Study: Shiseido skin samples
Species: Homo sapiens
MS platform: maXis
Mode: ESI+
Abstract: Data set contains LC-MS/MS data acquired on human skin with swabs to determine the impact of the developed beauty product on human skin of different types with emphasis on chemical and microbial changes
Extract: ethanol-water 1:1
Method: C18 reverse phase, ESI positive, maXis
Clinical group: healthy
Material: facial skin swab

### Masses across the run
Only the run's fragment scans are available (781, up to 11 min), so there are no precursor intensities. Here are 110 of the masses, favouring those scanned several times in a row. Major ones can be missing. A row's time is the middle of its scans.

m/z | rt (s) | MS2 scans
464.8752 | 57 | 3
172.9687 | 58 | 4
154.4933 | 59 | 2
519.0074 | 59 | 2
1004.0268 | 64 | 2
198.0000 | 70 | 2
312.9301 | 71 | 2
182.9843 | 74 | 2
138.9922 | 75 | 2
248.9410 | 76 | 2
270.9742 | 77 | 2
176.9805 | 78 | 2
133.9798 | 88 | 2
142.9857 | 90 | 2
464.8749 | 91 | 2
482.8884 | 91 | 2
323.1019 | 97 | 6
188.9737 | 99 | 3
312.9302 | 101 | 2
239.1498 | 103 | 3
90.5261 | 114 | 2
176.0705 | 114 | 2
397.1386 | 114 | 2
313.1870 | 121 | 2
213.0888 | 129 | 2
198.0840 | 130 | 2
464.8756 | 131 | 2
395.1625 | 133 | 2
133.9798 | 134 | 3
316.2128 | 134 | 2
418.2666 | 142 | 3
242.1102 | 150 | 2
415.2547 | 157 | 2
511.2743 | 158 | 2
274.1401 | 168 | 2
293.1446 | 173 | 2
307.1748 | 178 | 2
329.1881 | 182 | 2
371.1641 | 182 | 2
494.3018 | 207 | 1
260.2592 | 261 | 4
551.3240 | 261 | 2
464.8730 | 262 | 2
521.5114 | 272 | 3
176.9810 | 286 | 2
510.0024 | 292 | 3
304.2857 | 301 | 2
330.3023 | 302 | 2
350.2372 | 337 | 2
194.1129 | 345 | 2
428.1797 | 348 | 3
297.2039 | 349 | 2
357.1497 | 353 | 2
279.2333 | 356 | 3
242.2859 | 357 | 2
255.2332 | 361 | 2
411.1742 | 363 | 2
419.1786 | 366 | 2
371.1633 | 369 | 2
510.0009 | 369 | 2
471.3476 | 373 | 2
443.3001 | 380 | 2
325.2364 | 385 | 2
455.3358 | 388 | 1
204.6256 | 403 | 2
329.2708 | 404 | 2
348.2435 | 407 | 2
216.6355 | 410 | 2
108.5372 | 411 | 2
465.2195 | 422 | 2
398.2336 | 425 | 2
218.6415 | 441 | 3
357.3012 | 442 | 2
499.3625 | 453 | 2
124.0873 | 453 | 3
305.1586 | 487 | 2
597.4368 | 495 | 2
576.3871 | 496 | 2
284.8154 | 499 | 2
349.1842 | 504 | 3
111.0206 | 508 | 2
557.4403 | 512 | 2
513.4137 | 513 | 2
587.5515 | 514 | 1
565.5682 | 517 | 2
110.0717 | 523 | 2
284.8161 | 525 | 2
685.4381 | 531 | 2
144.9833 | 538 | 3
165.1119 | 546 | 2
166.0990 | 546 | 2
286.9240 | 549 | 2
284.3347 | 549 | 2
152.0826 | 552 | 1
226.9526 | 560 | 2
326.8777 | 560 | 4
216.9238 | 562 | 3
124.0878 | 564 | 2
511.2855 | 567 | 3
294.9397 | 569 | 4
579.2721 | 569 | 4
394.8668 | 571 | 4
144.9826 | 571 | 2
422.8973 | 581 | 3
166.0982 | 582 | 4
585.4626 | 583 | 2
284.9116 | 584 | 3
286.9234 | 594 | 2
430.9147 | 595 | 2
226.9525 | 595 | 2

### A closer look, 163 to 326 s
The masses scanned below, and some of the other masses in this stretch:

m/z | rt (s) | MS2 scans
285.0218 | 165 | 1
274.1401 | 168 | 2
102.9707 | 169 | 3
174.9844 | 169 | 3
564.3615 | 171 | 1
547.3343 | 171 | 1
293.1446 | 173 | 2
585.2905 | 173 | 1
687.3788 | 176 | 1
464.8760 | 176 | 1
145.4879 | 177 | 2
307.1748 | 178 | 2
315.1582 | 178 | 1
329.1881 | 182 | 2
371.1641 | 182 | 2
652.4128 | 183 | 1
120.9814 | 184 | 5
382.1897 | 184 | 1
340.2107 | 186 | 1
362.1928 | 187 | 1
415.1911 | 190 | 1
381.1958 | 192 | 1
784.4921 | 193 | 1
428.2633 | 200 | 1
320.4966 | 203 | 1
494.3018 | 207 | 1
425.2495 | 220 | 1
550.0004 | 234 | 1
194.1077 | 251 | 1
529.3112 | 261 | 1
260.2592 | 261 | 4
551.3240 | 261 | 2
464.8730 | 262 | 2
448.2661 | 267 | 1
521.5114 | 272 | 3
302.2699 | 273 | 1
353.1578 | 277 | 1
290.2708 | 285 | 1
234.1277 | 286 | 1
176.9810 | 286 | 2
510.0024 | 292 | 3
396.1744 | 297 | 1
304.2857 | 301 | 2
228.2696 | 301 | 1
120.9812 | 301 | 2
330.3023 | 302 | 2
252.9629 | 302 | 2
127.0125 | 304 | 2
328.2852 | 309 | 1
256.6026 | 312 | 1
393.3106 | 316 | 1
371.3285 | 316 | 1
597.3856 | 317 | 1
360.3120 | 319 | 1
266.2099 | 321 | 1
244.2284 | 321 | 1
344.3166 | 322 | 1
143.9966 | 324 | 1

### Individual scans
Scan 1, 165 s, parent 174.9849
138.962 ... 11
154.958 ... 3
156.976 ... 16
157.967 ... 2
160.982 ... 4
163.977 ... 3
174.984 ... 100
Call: Likely inorganic or metal-containing ion. A better scan would help confirm this. (p = 0.76)

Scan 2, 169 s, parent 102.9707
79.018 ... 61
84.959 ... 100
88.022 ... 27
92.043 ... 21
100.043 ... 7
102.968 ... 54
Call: Likely inorganic or metal-containing ion. A better scan would help confirm this. (p = 0.73)

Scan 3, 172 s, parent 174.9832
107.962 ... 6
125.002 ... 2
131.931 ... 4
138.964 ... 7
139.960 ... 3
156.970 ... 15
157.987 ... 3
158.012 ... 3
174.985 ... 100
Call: Likely inorganic or metal-containing ion. A better scan would help confirm this. (p = 0.75)

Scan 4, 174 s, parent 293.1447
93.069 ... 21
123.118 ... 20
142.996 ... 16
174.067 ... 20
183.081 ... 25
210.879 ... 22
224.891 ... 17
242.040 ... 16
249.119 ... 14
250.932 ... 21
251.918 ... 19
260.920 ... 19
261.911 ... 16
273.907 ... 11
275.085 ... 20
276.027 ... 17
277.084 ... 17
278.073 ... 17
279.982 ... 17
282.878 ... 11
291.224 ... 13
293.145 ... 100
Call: Unknown.

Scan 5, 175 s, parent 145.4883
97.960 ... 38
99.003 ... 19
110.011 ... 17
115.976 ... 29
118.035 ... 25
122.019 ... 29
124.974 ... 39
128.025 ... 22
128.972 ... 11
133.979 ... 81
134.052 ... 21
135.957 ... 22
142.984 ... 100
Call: Likely inorganic or metal-containing ion. A better scan would help confirm this. (p = 0.67)

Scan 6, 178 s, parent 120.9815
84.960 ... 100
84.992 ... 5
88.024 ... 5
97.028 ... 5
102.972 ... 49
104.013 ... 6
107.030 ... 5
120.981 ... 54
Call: Neutral losses: H2O to 102.972, 2 H2O to 84.960.

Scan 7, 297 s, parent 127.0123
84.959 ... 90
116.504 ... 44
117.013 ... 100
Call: Likely inorganic or metal-containing ion. A better scan would help confirm this. (p = 0.71)

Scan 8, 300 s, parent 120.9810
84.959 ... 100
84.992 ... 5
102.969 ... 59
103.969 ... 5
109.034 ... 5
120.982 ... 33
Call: Likely inorganic or metal-containing ion. A better scan would help confirm this. (p = 0.76)

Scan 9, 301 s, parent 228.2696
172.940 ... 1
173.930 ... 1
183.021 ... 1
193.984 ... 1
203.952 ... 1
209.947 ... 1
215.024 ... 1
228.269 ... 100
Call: Ion formula probably C15H34N+. A better scan would help confirm this.

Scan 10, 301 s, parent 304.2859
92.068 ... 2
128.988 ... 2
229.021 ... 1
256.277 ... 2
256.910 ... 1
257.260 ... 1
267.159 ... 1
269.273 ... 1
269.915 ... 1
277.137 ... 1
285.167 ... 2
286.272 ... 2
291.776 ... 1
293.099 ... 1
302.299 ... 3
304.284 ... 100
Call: Ion formula probably C17H38NO3+. A better scan would help confirm this.

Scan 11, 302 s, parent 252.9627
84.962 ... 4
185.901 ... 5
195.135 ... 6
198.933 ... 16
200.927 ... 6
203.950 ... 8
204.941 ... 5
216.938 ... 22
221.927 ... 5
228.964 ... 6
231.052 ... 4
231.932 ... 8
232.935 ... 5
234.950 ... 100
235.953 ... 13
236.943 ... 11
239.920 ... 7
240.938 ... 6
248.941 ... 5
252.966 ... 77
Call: Likely inorganic or metal-containing ion. (p = 0.80)

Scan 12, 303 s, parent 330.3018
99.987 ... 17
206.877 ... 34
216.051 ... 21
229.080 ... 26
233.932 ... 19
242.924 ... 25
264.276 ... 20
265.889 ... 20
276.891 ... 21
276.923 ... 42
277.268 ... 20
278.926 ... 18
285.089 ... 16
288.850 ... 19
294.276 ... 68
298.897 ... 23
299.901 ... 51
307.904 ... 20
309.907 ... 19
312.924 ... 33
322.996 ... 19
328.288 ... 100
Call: Ion formula probably C19H40NO3+. A better scan would help confirm this. Some main peaks are unassigned, so the spectrum may be mixed.

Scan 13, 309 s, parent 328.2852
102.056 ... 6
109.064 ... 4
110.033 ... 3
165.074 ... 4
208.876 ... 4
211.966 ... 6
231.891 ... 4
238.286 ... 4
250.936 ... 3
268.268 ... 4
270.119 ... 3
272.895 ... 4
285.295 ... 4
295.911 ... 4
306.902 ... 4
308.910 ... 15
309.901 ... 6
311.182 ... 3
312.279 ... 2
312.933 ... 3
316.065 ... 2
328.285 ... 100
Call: No confident match or formula.

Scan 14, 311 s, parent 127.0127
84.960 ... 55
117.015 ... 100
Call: Likely inorganic or metal-containing ion. A better scan would help confirm this. (p = 0.75)

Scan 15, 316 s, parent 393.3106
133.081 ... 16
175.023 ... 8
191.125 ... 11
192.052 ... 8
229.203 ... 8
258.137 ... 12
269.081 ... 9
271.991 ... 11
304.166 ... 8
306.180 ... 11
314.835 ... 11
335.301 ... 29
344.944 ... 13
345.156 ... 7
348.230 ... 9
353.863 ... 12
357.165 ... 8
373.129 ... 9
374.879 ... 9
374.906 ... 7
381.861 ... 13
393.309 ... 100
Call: Ion formula probably C21H42N2NaO3+. A better scan would help confirm this.

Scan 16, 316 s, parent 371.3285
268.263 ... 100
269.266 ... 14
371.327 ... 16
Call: Ion formula probably C21H43N2O3+. (p = 0.77).
Fragment ions:
- 268.263 = C17H34NO+
- 371.327 = C21H43N2O3+ precursor

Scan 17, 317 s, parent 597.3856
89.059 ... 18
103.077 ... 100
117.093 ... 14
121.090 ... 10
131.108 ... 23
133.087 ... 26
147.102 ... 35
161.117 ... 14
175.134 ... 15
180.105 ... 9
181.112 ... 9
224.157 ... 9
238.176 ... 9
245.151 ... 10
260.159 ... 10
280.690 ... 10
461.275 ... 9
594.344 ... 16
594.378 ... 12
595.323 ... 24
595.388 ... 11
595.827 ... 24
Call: Not annotated.

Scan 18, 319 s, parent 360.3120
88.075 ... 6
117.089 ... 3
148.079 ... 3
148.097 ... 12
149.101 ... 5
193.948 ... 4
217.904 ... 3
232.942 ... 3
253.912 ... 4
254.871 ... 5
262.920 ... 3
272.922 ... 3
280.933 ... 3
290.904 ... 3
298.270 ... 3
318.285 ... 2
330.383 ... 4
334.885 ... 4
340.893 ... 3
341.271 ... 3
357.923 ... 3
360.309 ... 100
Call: Unknown.

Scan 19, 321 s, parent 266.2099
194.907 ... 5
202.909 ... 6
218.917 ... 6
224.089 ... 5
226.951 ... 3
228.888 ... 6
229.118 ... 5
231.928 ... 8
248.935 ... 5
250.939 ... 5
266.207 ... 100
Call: Ion formula C14H29NNaO2+; adduct and structure open. Another ion of the same compound would help confirm this.

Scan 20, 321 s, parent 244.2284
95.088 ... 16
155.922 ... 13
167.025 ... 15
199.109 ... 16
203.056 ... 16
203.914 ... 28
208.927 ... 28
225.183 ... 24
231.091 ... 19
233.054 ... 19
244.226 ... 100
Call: Ion formula probably C14H30NO2+. A better scan would help confirm this. Some main peaks are unassigned, so the spectrum may be mixed.

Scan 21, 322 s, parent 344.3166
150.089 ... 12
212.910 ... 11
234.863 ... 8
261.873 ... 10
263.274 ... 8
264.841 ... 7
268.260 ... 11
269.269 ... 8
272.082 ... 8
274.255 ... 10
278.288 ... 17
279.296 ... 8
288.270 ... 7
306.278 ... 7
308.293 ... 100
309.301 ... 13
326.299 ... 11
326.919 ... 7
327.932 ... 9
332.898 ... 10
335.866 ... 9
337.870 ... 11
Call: Likely formula C20H41NO3 ([M+H]+, ion C20H42NO3+). (p = 0.74).
Fragment ions:
- 263.274 = C19H35+
- 274.255 = C19H32N+
- 308.293 = C20H38NO+

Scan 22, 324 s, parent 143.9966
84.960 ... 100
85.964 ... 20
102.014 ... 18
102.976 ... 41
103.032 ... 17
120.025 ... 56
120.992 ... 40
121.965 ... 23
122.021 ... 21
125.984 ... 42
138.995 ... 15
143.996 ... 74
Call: Likely inorganic or metal-containing ion. A better scan would help confirm this. (p = 0.54)

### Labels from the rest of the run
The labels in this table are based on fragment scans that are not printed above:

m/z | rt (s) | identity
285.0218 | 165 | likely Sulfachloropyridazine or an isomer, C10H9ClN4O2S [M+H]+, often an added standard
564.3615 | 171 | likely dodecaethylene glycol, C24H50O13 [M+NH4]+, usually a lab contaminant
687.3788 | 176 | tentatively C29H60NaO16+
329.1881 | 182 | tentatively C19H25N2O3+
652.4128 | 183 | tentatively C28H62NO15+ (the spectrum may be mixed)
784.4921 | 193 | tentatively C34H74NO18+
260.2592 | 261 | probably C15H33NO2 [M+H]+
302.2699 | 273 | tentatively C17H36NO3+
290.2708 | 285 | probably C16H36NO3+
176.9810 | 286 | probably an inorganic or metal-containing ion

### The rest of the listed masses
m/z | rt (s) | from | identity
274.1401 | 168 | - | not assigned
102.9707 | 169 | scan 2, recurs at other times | probably an inorganic or metal-containing ion (perhaps background, or a peak's tail)
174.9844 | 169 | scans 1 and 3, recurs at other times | probably an inorganic or metal-containing ion (perhaps background, or a peak's tail)
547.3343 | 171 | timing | probably [M+H]+ of the molecule that gives 564.3615 (likely dodecaethylene glycol), usually a lab contaminant
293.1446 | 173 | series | likely a PEG-type polymer or detergent, in a series with steps of C2H4O
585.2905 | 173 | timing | probably [M+K]+ of the molecule that gives 564.3615 (likely dodecaethylene glycol), usually a lab contaminant
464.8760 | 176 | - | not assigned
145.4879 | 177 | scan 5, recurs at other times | probably an inorganic or metal-containing ion (perhaps background, or a peak's tail)
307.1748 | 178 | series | likely a PEG-type polymer or detergent, in a series with steps of C2H4O
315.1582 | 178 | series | likely a PEG-type polymer or detergent, in a series with steps of C2H4O
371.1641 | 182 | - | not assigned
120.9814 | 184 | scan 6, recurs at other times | not assigned (perhaps background, or a peak's tail)
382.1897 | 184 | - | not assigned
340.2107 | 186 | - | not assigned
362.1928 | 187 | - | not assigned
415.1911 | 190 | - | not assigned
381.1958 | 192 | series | likely a PEG-type polymer or detergent, in a series with steps of C2H4O
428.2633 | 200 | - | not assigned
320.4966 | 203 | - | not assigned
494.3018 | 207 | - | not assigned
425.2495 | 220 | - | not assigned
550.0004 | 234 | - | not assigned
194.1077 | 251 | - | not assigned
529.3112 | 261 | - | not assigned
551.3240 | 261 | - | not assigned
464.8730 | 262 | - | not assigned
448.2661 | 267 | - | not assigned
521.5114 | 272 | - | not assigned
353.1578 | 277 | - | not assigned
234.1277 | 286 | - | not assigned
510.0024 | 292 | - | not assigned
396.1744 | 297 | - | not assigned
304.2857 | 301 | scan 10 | tentatively C17H38NO3+
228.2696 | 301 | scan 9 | tentatively C15H34N+
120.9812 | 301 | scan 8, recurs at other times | probably an inorganic or metal-containing ion (perhaps background, or a peak's tail)
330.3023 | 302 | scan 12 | tentatively C19H40NO3+ (the spectrum may be mixed)
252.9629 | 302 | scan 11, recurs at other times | probably an inorganic or metal-containing ion (perhaps background, or a peak's tail)
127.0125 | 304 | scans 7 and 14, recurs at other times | probably an inorganic or metal-containing ion (perhaps background, or a peak's tail)
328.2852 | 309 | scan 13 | not assigned
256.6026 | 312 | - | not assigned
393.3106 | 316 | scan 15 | tentatively C21H42N2NaO3+
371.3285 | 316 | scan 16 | tentatively C21H43N2O3+
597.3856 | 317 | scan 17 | not assigned
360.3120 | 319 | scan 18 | not assigned
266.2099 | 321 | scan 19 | probably C14H29NNaO2+
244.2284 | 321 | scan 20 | tentatively C14H30NO2+ (the spectrum may be mixed)
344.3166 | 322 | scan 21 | probably C20H41NO3 [M+H]+
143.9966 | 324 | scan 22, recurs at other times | probably an inorganic or metal-containing ion (perhaps background, or a peak's tail)

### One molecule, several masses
- At 171 s, 3 masses probably come from one molecule, likely dodecaethylene glycol (C24H50O13), usually a lab contaminant: 564.3615 [M+NH4]+, 547.3343 [M+H]+ and 585.2905 [M+K]+.